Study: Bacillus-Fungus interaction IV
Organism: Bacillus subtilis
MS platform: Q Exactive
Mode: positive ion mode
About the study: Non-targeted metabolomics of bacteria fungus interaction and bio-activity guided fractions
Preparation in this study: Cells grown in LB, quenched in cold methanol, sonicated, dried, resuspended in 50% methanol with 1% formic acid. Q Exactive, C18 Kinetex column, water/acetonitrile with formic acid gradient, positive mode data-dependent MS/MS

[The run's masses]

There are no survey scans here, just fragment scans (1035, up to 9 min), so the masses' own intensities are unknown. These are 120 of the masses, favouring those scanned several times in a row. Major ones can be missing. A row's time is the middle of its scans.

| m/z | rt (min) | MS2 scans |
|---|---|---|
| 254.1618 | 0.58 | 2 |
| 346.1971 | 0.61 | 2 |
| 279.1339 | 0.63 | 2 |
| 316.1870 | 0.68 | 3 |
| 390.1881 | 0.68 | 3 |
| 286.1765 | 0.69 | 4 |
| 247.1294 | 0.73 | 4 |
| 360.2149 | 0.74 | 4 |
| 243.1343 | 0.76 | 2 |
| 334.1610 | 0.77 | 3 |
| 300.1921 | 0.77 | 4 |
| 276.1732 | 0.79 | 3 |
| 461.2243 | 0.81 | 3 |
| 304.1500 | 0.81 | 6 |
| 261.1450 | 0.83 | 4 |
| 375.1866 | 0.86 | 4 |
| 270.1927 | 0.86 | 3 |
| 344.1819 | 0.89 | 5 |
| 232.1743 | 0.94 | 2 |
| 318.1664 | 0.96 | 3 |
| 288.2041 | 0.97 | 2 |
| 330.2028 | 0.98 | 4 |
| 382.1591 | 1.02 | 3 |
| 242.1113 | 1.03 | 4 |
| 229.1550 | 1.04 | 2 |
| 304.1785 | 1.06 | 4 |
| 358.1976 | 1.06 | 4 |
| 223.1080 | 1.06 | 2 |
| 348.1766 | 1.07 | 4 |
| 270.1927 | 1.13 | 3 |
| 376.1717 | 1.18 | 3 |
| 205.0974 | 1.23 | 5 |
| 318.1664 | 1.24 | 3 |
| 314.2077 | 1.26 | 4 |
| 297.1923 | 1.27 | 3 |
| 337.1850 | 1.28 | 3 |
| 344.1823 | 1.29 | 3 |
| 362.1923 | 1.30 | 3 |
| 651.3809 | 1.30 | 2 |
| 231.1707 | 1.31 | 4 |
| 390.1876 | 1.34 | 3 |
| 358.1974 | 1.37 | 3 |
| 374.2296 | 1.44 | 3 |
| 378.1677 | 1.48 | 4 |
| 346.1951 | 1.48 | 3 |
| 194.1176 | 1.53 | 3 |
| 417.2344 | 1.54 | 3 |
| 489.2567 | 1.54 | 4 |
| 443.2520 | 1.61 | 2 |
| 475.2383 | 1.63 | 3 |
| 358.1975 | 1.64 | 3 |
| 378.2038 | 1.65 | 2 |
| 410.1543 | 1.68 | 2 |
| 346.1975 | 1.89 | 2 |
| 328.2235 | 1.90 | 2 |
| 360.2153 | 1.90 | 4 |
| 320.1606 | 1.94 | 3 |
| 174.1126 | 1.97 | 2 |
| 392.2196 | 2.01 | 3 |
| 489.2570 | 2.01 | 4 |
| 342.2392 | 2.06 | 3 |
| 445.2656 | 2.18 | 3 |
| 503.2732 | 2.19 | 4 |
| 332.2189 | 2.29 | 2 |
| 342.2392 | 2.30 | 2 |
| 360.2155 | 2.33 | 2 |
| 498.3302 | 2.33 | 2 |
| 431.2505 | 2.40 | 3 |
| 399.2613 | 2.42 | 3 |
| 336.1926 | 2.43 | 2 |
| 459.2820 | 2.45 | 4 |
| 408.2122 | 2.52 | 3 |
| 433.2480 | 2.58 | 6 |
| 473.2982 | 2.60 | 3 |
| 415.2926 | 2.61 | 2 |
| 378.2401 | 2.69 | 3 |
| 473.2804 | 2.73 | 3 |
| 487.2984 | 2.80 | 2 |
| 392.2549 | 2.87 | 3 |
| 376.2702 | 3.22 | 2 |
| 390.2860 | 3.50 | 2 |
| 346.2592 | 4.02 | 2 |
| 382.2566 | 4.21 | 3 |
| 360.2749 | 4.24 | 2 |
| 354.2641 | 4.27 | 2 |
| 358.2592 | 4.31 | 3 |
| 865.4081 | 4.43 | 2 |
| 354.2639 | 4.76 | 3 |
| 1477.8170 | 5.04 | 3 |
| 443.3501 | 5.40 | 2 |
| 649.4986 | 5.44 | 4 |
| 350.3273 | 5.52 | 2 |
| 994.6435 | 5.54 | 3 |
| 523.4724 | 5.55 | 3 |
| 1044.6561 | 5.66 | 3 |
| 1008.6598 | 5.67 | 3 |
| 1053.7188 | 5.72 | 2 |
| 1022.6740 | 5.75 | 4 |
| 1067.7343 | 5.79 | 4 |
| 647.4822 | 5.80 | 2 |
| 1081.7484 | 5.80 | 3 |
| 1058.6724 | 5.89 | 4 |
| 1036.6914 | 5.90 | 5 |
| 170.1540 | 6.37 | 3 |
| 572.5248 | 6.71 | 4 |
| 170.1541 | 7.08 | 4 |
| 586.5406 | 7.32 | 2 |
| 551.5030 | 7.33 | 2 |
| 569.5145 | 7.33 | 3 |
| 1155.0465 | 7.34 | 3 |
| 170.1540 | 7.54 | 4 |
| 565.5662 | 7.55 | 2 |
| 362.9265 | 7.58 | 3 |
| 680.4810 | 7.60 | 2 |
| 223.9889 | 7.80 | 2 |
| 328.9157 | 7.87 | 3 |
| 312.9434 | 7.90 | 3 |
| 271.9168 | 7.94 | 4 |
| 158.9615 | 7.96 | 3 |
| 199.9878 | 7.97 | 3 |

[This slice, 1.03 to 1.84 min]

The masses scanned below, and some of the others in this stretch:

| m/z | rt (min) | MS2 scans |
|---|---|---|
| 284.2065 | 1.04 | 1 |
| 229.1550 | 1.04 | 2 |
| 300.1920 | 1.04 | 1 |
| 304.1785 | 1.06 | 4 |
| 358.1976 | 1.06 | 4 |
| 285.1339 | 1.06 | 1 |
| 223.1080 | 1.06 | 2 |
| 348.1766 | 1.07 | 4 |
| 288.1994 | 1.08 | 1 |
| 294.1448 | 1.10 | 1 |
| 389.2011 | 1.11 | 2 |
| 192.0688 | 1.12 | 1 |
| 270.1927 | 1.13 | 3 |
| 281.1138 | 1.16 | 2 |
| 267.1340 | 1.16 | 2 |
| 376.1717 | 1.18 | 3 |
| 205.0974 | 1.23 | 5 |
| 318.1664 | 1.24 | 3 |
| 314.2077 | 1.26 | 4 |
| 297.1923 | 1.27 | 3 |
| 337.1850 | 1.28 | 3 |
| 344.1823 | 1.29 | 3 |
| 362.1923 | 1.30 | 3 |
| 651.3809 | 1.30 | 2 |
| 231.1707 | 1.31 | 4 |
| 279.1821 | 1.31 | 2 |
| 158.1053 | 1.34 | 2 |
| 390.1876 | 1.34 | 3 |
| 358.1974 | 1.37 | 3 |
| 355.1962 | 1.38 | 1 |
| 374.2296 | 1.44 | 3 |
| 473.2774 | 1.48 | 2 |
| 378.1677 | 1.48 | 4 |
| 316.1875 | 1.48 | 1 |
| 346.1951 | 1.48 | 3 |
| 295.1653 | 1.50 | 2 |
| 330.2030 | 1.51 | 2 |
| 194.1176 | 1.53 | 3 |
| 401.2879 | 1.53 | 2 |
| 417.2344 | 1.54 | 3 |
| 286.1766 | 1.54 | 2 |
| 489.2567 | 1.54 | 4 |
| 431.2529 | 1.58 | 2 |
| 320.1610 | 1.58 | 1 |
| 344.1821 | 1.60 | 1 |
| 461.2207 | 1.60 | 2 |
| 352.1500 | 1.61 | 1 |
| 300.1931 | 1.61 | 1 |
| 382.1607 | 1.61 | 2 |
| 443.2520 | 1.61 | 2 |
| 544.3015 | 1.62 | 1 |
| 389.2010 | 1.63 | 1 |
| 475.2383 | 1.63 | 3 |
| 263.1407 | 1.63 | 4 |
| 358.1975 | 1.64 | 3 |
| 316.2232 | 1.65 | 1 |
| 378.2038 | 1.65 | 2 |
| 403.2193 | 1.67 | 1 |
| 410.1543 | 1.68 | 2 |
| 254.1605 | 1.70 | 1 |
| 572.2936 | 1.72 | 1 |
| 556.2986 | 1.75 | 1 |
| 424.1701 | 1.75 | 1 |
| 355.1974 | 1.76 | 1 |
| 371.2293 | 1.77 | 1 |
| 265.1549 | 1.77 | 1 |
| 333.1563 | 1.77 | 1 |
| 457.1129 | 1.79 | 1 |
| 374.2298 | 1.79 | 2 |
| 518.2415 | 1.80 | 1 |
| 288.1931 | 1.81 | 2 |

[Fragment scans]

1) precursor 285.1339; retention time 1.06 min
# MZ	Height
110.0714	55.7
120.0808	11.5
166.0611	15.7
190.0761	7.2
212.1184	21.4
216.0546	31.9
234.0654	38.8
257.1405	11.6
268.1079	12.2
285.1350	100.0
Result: Ion formula C15H17N4O2+; adduct and structure open. Estimated probability 0.93.
Peak assignments:
110.0714 C5H8N3+
120.0808 C8H10N+
166.0611 C7H8N3O2+
212.1184 C13H14N3+
257.1405 C14H17N4O+
268.1079 C15H14N3O2+
285.1350 precursor
Possible structures (probability):
CYCLO(-HIS-PHE), O=C1NC(Cc2cnc[nH]2)C(=O)NC1Cc1ccccc1 as [M+H]+ 27%
Phe-his, NC(Cc1ccccc1)C(=O)NC(Cc1cnc[nH]1)C(=O)O as [M+H-H2O]+ 23%
none of these 50%

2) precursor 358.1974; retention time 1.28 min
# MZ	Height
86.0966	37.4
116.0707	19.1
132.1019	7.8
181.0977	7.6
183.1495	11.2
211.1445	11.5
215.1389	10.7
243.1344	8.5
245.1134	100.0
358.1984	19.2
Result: [M+H]+ of C16H27N3O6; a weak lead is Ile-Pro-Glu, CCC(C)C(N)C(=O)N1CCCC1C(=O)NC(CCC(=O)O)C(=O)O or something close to it. Estimated probability 0.52.
Peak assignments:
86.0966 C5H12N+
116.0707 C5H10NO2+
132.1019 C6H14NO2+
181.0977 C9H13N2O2+
183.1495 C10H19N2O+
211.1445 C11H19N2O2+
215.1389 C10H19N2O3+
243.1344 C11H19N2O4+
245.1134 C10H17N2O5+
358.1984 precursor
Possible structures for C16H27N3O6 [M+H]+ (probability):
Ile-Pro-Glu, CCC(C)C(N)C(=O)N1CCCC1C(=O)NC(CCC(=O)O)C(=O)O 20%
Leu-Pro-Glu, CC(C)CC(N)C(=O)N1CCCC1C(=O)NC(CCC(=O)O)C(=O)O 16%
none of these 64%

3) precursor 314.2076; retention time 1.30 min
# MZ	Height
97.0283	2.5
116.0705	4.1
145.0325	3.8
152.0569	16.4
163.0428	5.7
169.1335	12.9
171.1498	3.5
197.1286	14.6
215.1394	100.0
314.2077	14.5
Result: Likely Val-Pro-Val, CC(C)C(N)C(=O)N1CCCC1C(=O)NC(C(=O)O)C(C)C or a close isomer (C15H27N3O4, [M+H]+). Estimated probability 0.71.
Peak assignments:
116.0705 C5H10NO2+
169.1335 C9H17N2O+
197.1286 C10H17N2O2+
215.1394 C10H19N2O3+
314.2077 precursor

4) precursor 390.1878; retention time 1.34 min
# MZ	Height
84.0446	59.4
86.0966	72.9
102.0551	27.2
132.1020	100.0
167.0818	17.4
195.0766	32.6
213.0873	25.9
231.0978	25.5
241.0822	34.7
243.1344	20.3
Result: [M+H]+ of C16H27N3O8; a weak lead is Glu-Glu-Leu, CC(C)CC(NC(=O)C(CCC(=O)O)NC(=O)C(N)CCC(=O)O)C(=O)O or something close to it. Estimated probability 0.52. Likely class: Polypeptides.
Peak assignments:
84.0446 C4H6NO+
86.0966 C5H12N+
102.0551 C4H8NO2+
132.1020 C6H14NO2+
167.0818 C8H11N2O2+
195.0766 C9H11N2O3+
213.0873 C9H13N2O4+
231.0978 C9H15N2O5+
241.0822 C10H13N2O5+
243.1344 C11H19N2O4+
Possible structures for C16H27N3O8 [M+H]+ (probability):
Glu-Glu-Leu, CC(C)CC(NC(=O)C(CCC(=O)O)NC(=O)C(N)CCC(=O)O)C(=O)O 34%
Glu-Glu-Ile, CCC(C)C(NC(=O)C(CCC(=O)O)NC(=O)C(N)CCC(=O)O)C(=O)O 10%
none of these 56%

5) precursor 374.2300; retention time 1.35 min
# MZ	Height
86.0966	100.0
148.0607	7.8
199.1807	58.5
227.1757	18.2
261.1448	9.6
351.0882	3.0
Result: [M+H]+ of C17H31N3O6; a weak lead is Ile-Ile-Glu, CCC(C)C(N)C(=O)NC(C(=O)NC(CCC(=O)O)C(=O)O)C(C)CC or something close to it. Estimated probability 0.51.
Peak assignments:
86.0966 C5H12N+
148.0607 C5H10NO4+
199.1807 C11H23N2O+
227.1757 C12H23N2O2+
261.1448 C11H21N2O5+
Possible structures for C17H31N3O6 [M+H]+ (probability):
Ile-Ile-Glu, CCC(C)C(N)C(=O)NC(C(=O)NC(CCC(=O)O)C(=O)O)C(C)CC 16%
Leu-Leu-Glu, CC(C)CC(N)C(=O)NC(CC(C)C)C(=O)NC(CCC(=O)O)C(=O)O 10%
Ile-Leu-Glu, CCC(C)C(N)C(=O)NC(CC(C)C)C(=O)NC(CCC(=O)O)C(=O)O 7%
Leu-Ile-Glu, CCC(C)C(NC(=O)C(N)CC(C)C)C(=O)NC(CCC(=O)O)C(=O)O 5%
none of these 62%

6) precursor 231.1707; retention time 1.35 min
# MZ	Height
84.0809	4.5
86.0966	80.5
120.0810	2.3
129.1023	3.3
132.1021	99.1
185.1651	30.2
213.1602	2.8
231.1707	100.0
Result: Ion C11H23N2O3+, likely [M+H]+ of C11H22N2O3; structure open. Estimated probability 0.99.
Peak assignments:
84.0809 C5H10N+
86.0966 C5H12N+
132.1021 C6H14NO2+
185.1651 C10H21N2O+
231.1707 precursor
Possible structures for C11H22N2O3 [M+H]+ (probability):
Valylleucine, CC(C)CC(NC(=O)C(N)C(C)C)C(=O)O 25%
ValylIsoleucine, CCC(C)C(NC(=O)C(N)C(C)C)C(=O)O 11%
Leucylvaline, CC(C)CC(N)C(=O)NC(C(=O)O)C(C)C 4%
none of these 60%

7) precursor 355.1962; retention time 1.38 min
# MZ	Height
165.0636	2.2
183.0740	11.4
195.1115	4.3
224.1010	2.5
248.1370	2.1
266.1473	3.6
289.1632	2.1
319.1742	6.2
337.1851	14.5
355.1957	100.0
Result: Best ion formula, uncertain: C14H28N4NaO5+. Estimated probability 0.55.
Peak assignments:
165.0636 C6H10N2NaO2+
183.0740 C6H12N2NaO3+
195.1115 C8H16N2NaO2+
224.1010 C8H15N3NaO3+
248.1370 C11H19N3NaO2+
266.1473 C11H21N3NaO3+
337.1851 C14H26N4NaO4+
355.1957 precursor

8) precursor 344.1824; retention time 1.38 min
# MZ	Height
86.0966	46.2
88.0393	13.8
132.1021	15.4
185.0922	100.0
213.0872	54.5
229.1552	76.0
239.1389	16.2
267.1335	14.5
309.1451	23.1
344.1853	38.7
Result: [M+H]+ of C15H25N3O6; a weak lead is Asp-Pro-Ile, CCC(C)C(NC(=O)C1CCCN1C(=O)C(N)CC(=O)O)C(=O)O or something close to it. Estimated probability 0.52.
Peak assignments:
86.0966 C5H12N+
88.0393 C3H6NO2+
132.1021 C6H14NO2+
185.0922 C8H13N2O3+
213.0872 C9H13N2O4+
229.1552 C11H21N2O3+
239.1389 C12H19N2O3+
267.1335 C13H19N2O4+
309.1451 C15H21N2O5+
344.1853 precursor
Possible structures for C15H25N3O6 [M+H]+ (probability):
Asp-Pro-Ile, CCC(C)C(NC(=O)C1CCCN1C(=O)C(N)CC(=O)O)C(=O)O 34%
Asp-Pro-Leu, CC(C)CC(NC(=O)C1CCCN1C(=O)C(N)CC(=O)O)C(=O)O 16%
none of these 50%

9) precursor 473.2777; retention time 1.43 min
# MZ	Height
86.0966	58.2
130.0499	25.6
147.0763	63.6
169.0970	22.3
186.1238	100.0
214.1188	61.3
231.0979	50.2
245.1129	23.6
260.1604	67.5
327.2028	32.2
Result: Small ions: 147.0763 C5H11N2O3+, 130.0499 C5H8NO3+, 86.0966 C5H12N+. Possible markers: 86.0966 (leucine or isoleucine immonium).

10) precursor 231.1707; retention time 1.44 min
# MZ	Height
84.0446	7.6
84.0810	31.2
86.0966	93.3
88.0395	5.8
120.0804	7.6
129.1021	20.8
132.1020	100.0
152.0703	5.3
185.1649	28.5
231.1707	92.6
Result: Ion C11H23N2O3+, likely [M+H]+ of C11H22N2O3; structure open. Estimated probability 0.98. Likely class: Carboxylic acids and derivatives.
Peak assignments:
84.0446 C4H6NO+
84.0810 C5H10N+
86.0966 C5H12N+
88.0395 C3H6NO2+
120.0804 C8H10N+
129.1021 C6H13N2O+
132.1020 C6H14NO2+
185.1649 C10H21N2O+
231.1707 precursor
Possible structures for C11H22N2O3 [M+H]+ (probability):
Valylleucine, CC(C)CC(NC(=O)C(N)C(C)C)C(=O)O 25%
ValylIsoleucine, CCC(C)C(NC(=O)C(N)C(C)C)C(=O)O 11%
Leucylvaline, CC(C)CC(N)C(=O)NC(C(=O)O)C(C)C 4%
none of these 60%

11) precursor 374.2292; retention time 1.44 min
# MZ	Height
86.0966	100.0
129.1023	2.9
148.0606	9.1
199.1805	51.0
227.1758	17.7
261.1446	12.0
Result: [M+H]+ of C17H31N3O6; a weak lead is Ile-Ile-Glu, CCC(C)C(N)C(=O)NC(C(=O)NC(CCC(=O)O)C(=O)O)C(C)CC or something close to it. Estimated probability 0.51.
Peak assignments:
86.0966 C5H12N+
148.0606 C5H10NO4+
199.1805 C11H23N2O+
227.1758 C12H23N2O2+
261.1446 C11H21N2O5+
Possible structures for C17H31N3O6 [M+H]+ (probability):
Ile-Ile-Glu, CCC(C)C(N)C(=O)NC(C(=O)NC(CCC(=O)O)C(=O)O)C(C)CC 17%
Leu-Leu-Glu, CC(C)CC(N)C(=O)NC(CC(C)C)C(=O)NC(CCC(=O)O)C(=O)O 10%
Ile-Leu-Glu, CCC(C)C(N)C(=O)NC(CC(C)C)C(=O)NC(CCC(=O)O)C(=O)O 7%
Leu-Ile-Glu, CCC(C)C(NC(=O)C(N)CC(C)C)C(=O)NC(CCC(=O)O)C(=O)O 5%
none of these 61%

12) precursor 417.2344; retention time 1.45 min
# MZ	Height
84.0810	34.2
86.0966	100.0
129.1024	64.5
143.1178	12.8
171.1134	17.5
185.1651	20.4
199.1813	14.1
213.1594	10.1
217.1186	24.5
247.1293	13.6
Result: Ion C18H33N4O7+, likely [M+H]+ of C18H32N4O7; structure open. Estimated probability 0.75.
Peak assignments:
84.0810 C5H10N+
86.0966 C5H12N+
129.1024 C6H13N2O+
143.1178 C7H15N2O+
171.1134 C8H15N2O2+
185.1651 C10H21N2O+
199.1813 C11H23N2O+
213.1594 C11H21N2O2+
217.1186 C9H17N2O4+
247.1293 C10H19N2O5+

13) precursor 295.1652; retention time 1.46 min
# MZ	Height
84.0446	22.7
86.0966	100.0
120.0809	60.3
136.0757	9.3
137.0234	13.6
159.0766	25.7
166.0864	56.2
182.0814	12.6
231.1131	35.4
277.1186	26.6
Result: [M+H]+ of C15H22N2O4; a weak lead is H-Leu-Tyr-OH, CC(C)CC(N)C(=O)NC(Cc1ccc(O)cc1)C(=O)O or something close to it. Estimated probability 0.54. Likely class: Carboxylic acids and derivatives.
Peak assignments:
84.0446 C4H6NO+
86.0966 C5H12N+
120.0809 C8H10N+
136.0757 C8H10NO+
137.0234 C7H5O3+
159.0766 C6H11N2O3+
166.0864 C9H12NO2+
182.0814 C9H12NO3+
231.1131 C13H15N2O2+

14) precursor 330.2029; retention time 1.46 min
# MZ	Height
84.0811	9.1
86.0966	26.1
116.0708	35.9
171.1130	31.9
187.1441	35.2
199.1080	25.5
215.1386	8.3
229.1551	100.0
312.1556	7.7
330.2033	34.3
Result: [M+H]+ of C15H27N3O5; a weak lead is Thr-Pro-Ile, CCC(C)C(NC(=O)C1CCCN1C(=O)C(N)C(C)O)C(=O)O or something close to it. Estimated probability 0.52.
Peak assignments:
84.0811 C5H10N+
86.0966 C5H12N+
116.0708 C5H10NO2+
171.1130 C8H15N2O2+
187.1441 C9H19N2O2+
199.1080 C9H15N2O3+
215.1386 C10H19N2O3+
229.1551 C11H21N2O3+
330.2033 precursor
Possible structures for C15H27N3O5 [M+H]+ (probability):
Thr-Pro-Ile, CCC(C)C(NC(=O)C1CCCN1C(=O)C(N)C(C)O)C(=O)O 42%
Thr-Pro-Leu, CC(C)CC(NC(=O)C1CCCN1C(=O)C(N)C(C)O)C(=O)O 17%
none of these 41%

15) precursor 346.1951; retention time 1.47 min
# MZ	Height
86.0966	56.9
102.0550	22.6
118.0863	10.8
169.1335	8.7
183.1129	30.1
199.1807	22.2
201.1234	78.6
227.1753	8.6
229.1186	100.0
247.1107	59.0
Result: Small ions: 118.0863 C5H12NO2+, 102.0550 C4H8NO2+, 86.0966 C5H12N+. Possible markers: 86.0966 (leucine or isoleucine immonium).

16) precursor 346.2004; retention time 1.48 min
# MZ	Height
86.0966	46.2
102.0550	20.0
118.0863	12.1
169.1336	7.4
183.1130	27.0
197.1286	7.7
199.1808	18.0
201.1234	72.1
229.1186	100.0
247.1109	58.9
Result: Small ions: 169.1336 C9H17N2O+, 118.0863 C5H12NO2+, 102.0550 C4H8NO2+, 86.0966 C5H12N+. Possible markers: 86.0966 (leucine or isoleucine immonium).

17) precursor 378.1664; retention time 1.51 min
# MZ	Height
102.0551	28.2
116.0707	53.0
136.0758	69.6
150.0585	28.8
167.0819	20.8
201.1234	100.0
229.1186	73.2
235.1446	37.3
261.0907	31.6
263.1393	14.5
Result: Best ion formula, uncertain: C18H24N3O6+. This ion alone may not settle the call. Estimated probability 0.89.
Peak assignments:
102.0551 C4H8NO2+
116.0707 C5H10NO2+
136.0758 C8H10NO+
167.0819 C8H11N2O2+
201.1234 C9H17N2O3+
229.1186 C10H17N2O4+
235.1446 C13H19N2O2+
261.0907 C16H11N3O+•
263.1393 C14H19N2O3+

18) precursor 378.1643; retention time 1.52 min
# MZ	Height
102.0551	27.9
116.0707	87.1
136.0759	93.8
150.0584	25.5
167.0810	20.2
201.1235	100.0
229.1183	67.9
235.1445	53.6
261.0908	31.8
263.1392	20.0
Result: Small ions: 136.0759 C8H10NO+, 116.0707 C5H10NO2+, 102.0551 C4H8NO2+. Possible markers: 136.0759 (tyrosine immonium).

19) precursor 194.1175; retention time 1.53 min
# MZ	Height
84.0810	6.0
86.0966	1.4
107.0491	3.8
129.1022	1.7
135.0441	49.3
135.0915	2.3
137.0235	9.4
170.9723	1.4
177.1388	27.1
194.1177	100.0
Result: Ion formula C11H16NO2+; adduct and structure open. A better scan would help confirm this. Estimated probability 0.98.
Peak assignments:
84.0810 C5H10N+
107.0491 C7H7O+
135.0441 C8H7O2+
194.1177 precursor

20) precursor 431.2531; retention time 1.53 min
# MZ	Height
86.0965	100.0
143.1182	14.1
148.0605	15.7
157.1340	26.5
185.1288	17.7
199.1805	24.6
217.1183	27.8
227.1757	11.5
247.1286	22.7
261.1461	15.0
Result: Ion C19H35N4O7+, likely [M+H]+ of C19H34N4O7; structure open. Estimated probability 0.78.
Peak assignments:
86.0965 C5H12N+
143.1182 C7H15N2O+
148.0605 C5H10NO4+
157.1340 C8H17N2O+
185.1288 C9H17N2O2+
199.1805 C11H23N2O+
217.1183 C9H17N2O4+
227.1757 C12H23N2O2+
247.1286 C10H19N2O5+

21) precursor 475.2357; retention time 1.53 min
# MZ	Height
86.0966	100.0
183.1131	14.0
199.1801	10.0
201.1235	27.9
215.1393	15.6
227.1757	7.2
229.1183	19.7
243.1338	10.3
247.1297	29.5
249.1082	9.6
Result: Small ions: 86.0966 C5H12N+. Possible markers: 86.0966 (leucine or isoleucine immonium).

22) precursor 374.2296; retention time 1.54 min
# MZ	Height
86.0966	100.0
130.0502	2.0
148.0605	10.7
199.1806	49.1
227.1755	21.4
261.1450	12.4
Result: [M+H]+ of C17H31N3O6; a weak lead is Ile-Ile-Glu, CCC(C)C(N)C(=O)NC(C(=O)NC(CCC(=O)O)C(=O)O)C(C)CC or something close to it. Estimated probability 0.51.
Peak assignments:
86.0966 C5H12N+
148.0605 C5H10NO4+
199.1806 C11H23N2O+
227.1755 C12H23N2O2+
261.1450 C11H21N2O5+
Possible structures for C17H31N3O6 [M+H]+ (probability):
Ile-Ile-Glu, CCC(C)C(N)C(=O)NC(C(=O)NC(CCC(=O)O)C(=O)O)C(C)CC 17%
Leu-Leu-Glu, CC(C)CC(N)C(=O)NC(CC(C)C)C(=O)NC(CCC(=O)O)C(=O)O 10%
Ile-Leu-Glu, CCC(C)C(N)C(=O)NC(CC(C)C)C(=O)NC(CCC(=O)O)C(=O)O 7%
Leu-Ile-Glu, CCC(C)C(NC(=O)C(N)CC(C)C)C(=O)NC(CCC(=O)O)C(=O)O 5%
none of these 61%

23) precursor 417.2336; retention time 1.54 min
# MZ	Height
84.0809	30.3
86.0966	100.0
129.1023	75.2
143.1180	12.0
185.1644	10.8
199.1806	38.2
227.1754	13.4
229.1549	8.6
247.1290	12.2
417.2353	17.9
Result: Ion C18H33N4O7+, likely [M+H]+ of C18H32N4O7; structure open. Estimated probability 0.76.
Peak assignments:
84.0809 C5H10N+
86.0966 C5H12N+
129.1023 C6H13N2O+
143.1180 C7H15N2O+
185.1644 C10H21N2O+
199.1806 C11H23N2O+
227.1754 C12H23N2O2+
229.1549 C11H21N2O3+
247.1290 C10H19N2O5+
417.2353 precursor

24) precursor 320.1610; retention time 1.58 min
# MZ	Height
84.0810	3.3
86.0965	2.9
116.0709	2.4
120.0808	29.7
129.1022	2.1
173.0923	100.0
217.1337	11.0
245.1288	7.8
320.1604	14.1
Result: [M+H]+ of C16H21N3O4; a weak lead is Phe-Pro-Gly, NC(Cc1ccccc1)C(=O)N1CCCC1C(=O)NCC(=O)O or something close to it. Estimated probability 0.68.
Peak assignments:
120.0808 C8H10N+
173.0923 C7H13N2O3+
217.1337 C13H17N2O+
245.1288 C14H17N2O2+
320.1604 precursor

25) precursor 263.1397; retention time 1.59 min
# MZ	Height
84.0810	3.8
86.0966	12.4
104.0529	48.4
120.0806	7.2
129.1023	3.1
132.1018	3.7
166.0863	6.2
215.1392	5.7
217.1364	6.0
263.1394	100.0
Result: Ion formula C14H19N2O3+; adduct and structure open. Possibly formed in the source.

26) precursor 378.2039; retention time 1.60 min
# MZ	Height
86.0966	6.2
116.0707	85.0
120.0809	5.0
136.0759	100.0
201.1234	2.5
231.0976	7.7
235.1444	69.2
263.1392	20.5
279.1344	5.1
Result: Ion C19H28N3O5+, likely [M+H]+ of C19H27N3O5; structure open. Estimated probability 0.98.
Peak assignments:
86.0966 C5H12N+
116.0707 C5H10NO2+
120.0809 C8H10N+
136.0759 C8H10NO+
231.0976 C9H15N2O5+
235.1444 C13H19N2O2+
263.1392 C14H19N2O3+
279.1344 C14H19N2O4+
Possible structures for C19H27N3O5 [M+H]+ (probability):
Val-Tyr-Pro, CC(C)C(N)C(=O)NC(Cc1ccc(O)cc1)C(=O)N1CCCC1C(=O)O 27%
Tyr-Val-Pro, CC(C)C(NC(=O)C(N)Cc1ccc(O)cc1)C(=O)N1CCCC1C(=O)O 20%
none of these 53%

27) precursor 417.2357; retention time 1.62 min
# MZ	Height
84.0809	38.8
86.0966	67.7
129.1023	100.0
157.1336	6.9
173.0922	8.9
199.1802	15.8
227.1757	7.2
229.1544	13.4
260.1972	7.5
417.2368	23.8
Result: Ion C18H33N4O7+, likely [M+H]+ of C18H32N4O7; structure open. Estimated probability 0.77.
Peak assignments:
84.0809 C5H10N+
86.0966 C5H12N+
129.1023 C6H13N2O+
157.1336 C8H17N2O+
173.0922 C7H13N2O3+
199.1802 C11H23N2O+
227.1757 C12H23N2O2+
229.1544 C11H21N2O3+
260.1972 C12H26N3O3+
417.2368 precursor

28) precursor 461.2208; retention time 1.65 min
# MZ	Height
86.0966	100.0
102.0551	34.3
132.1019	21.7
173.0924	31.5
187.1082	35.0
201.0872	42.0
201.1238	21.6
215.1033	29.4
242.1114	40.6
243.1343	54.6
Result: Small ions: 173.0924 C7H13N2O3+, 132.1019 C6H14NO2+, 102.0551 C4H8NO2+, 86.0966 C5H12N+. Possible markers: 86.0966 (leucine or isoleucine immonium).

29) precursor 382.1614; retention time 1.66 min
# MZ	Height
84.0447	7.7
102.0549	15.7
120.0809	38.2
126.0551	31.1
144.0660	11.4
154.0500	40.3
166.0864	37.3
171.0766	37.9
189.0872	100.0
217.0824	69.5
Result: Likely Ser-Glu-Phe, NC(CO)C(=O)NC(CCC(=O)O)C(=O)NC(Cc1ccccc1)C(=O)O or a close isomer (C17H23N3O7, [M+H]+). Estimated probability 0.75.
Peak assignments:
84.0447 C4H6NO+
102.0549 C4H8NO2+
120.0809 C8H10N+
126.0551 C6H8NO2+
144.0660 C6H10NO3+
154.0500 C7H8NO3+
166.0864 C9H12NO2+
171.0766 C7H11N2O3+
189.0872 C7H13N2O4+
217.0824 C8H13N2O5+

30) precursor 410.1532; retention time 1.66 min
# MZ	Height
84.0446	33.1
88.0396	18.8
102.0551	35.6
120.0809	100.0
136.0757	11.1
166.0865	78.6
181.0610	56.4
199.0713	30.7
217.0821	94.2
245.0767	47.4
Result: Small ions: 136.0757 C8H10NO+, 120.0809 C8H10N+, 102.0551 C4H8NO2+, 88.0396 C3H6NO2+, 84.0446 C4H6NO+. Possible markers: 120.0809 (phenylalanine immonium), 84.0446 (glutamate or glutamine fragment).

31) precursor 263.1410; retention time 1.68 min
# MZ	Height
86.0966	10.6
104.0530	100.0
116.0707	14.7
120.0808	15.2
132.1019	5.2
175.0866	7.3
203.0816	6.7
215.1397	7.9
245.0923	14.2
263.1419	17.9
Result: Small ions: 132.1019 C6H14NO2+, 120.0808 C8H10N+, 116.0707 C5H10NO2+, 86.0966 C5H12N+. Possible markers: 120.0808 (phenylalanine immonium).

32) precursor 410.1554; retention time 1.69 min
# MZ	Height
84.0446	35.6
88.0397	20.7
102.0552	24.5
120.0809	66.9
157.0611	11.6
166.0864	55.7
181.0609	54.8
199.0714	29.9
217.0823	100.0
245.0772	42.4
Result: [M+H]+ of C18H23N3O8; a weak lead is Asp-Glu-Phe, NC(CC(=O)O)C(=O)NC(CCC(=O)O)C(=O)NC(Cc1ccccc1)C(=O)O or something close to it. Estimated probability 0.63. Likely class: Polypeptides.
Peak assignments:
84.0446 C4H6NO+
88.0397 C3H6NO2+
102.0552 C4H8NO2+
120.0809 C8H10N+
157.0611 C6H9N2O3+
166.0864 C9H12NO2+
181.0609 C8H9N2O3+
199.0714 C8H11N2O4+
217.0823 C8H13N2O5+
245.0772 C9H13N2O6+

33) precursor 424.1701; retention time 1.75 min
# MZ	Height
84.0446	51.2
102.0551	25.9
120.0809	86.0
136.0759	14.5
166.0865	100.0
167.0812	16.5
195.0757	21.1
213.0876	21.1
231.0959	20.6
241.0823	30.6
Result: [M+H]+ of C19H25N3O8; a weak lead is Glu-Glu-Phe, NC(CCC(=O)O)C(=O)NC(CCC(=O)O)C(=O)NC(Cc1ccccc1)C(=O)O or something close to it. Estimated probability 0.67.
Peak assignments:
84.0446 C4H6NO+
102.0551 C4H8NO2+
120.0809 C8H10N+
136.0759 C8H10NO+
166.0865 C9H12NO2+
167.0812 C8H11N2O2+
195.0757 C9H11N2O3+
213.0876 C9H13N2O4+
241.0823 C10H13N2O5+

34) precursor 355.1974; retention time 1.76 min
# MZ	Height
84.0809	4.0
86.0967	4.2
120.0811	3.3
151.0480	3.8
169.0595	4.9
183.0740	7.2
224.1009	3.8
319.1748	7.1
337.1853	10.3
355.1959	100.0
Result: Best ion formula, uncertain: C14H28N4NaO5+. Estimated probability 0.73.
Peak assignments:
84.0809 C5H10N+
86.0967 C5H12N+
120.0811 C8H10N+
151.0480 C5H8N2NaO2+
169.0595 C5H10N2NaO3+
183.0740 C6H12N2NaO3+
224.1009 C8H15N3NaO3+
337.1853 C14H26N4NaO4+
355.1959 precursor

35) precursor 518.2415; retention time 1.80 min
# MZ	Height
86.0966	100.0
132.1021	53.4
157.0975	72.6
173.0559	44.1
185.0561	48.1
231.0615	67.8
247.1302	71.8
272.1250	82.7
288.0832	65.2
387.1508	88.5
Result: Small ions: 173.0559 C6H9N2O4+, 157.0975 C7H13N2O2+, 132.1021 C6H14NO2+, 86.0966 C5H12N+. Possible markers: 86.0966 (leucine or isoleucine immonium).

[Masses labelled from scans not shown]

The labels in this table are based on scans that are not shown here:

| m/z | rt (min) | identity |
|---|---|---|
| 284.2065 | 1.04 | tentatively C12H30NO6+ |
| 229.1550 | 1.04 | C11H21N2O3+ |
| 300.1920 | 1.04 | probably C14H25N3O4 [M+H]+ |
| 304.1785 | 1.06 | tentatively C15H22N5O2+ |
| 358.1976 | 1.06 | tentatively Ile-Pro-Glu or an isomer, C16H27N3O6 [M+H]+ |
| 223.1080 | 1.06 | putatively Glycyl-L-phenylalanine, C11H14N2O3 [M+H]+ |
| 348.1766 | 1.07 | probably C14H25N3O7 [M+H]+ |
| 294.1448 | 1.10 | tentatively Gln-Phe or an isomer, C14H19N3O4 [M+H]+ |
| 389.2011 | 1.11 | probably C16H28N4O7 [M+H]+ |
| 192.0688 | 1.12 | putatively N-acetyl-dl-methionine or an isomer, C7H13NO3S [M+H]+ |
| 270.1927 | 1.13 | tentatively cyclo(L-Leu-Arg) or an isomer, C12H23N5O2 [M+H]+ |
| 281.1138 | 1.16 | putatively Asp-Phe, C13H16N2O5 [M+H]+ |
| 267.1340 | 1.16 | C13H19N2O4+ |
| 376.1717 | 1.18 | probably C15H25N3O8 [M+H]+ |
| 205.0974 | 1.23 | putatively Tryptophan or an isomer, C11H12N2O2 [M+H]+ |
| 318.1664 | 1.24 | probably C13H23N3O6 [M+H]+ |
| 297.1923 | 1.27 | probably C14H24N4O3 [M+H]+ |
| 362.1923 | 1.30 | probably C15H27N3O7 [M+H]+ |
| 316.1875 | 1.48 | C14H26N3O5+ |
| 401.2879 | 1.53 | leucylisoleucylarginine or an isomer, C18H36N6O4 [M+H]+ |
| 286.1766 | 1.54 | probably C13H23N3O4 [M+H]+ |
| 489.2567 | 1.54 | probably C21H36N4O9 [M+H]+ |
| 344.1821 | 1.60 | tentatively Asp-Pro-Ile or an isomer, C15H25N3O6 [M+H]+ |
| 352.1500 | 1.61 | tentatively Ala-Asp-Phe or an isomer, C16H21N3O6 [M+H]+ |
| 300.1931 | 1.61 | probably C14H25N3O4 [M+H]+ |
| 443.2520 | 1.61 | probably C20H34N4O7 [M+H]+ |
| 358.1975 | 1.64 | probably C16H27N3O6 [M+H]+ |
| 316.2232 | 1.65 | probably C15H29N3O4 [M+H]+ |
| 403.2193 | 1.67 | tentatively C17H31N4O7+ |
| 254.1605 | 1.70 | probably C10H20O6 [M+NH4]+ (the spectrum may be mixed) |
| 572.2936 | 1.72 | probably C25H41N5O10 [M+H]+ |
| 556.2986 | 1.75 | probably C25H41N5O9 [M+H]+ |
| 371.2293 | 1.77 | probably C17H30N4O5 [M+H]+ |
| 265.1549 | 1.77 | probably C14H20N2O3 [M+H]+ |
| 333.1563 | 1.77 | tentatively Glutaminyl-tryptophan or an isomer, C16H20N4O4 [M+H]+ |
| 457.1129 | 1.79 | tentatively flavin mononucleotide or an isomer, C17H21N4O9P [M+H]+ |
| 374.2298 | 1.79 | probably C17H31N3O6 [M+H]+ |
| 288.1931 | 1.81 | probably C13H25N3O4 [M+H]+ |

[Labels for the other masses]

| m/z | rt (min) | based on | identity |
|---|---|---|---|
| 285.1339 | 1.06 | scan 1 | C15H17N4O2+ |
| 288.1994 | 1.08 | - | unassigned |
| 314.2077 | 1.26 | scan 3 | likely Val-Pro-Val or an isomer, C15H27N3O4 [M+H]+ |
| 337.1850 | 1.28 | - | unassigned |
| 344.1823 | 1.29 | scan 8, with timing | tentatively Asp-Pro-Ile or an isomer, C15H25N3O6 [M+H]+, though it may just be [M+H-H2O]+ of the molecule that gives 362.1923 (C15H27N3O7) |
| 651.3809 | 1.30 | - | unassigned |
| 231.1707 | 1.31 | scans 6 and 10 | probably C11H22N2O3 [M+H]+ |
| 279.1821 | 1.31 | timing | probably [M+H-H2O]+ of the molecule that gives 297.1923 (C14H24N4O3) |
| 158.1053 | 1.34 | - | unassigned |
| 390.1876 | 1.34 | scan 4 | tentatively Glu-Glu-Leu or an isomer, C16H27N3O8 [M+H]+ |
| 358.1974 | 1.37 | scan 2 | tentatively Ile-Pro-Glu or an isomer, C16H27N3O6 [M+H]+ |
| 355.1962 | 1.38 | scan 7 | tentatively C14H28N4NaO5+ |
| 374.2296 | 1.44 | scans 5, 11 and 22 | tentatively Ile-Ile-Glu or an isomer, C17H31N3O6 [M+H]+ |
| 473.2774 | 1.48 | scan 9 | unassigned |
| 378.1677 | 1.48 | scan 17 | tentatively C18H24N3O6+ |
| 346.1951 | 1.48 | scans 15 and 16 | unassigned |
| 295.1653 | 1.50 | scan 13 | tentatively H-Leu-Tyr-OH or an isomer, C15H22N2O4 [M+H]+ |
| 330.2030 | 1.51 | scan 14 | tentatively Thr-Pro-Ile or an isomer, C15H27N3O5 [M+H]+ |
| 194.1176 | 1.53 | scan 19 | probably C11H16NO2+ |
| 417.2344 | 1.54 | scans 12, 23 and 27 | probably C18H32N4O7 [M+H]+ |
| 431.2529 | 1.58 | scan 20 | probably C19H34N4O7 [M+H]+ |
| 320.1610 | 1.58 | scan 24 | tentatively Phe-Pro-Gly or an isomer, C16H21N3O4 [M+H]+ |
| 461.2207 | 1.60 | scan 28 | unassigned |
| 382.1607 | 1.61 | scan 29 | likely Ser-Glu-Phe or an isomer, C17H23N3O7 [M+H]+ |
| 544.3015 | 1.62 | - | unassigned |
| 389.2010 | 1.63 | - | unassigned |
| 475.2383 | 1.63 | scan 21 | unassigned |
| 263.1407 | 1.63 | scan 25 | probably C14H19N2O3+ |
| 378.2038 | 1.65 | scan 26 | probably C19H27N3O5 [M+H]+ |
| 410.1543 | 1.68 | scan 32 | tentatively Asp-Glu-Phe or an isomer, C18H23N3O8 [M+H]+ |
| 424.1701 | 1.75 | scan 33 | tentatively Glu-Glu-Phe or an isomer, C19H25N3O8 [M+H]+ |
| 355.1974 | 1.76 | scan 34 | tentatively C14H28N4NaO5+ |
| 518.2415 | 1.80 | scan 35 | unassigned |

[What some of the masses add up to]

- At 1.27 min, 2 masses probably come from one molecule, C14H24N4O3: 297.1923 [M+H]+ and 279.1821 [M+H-H2O]+.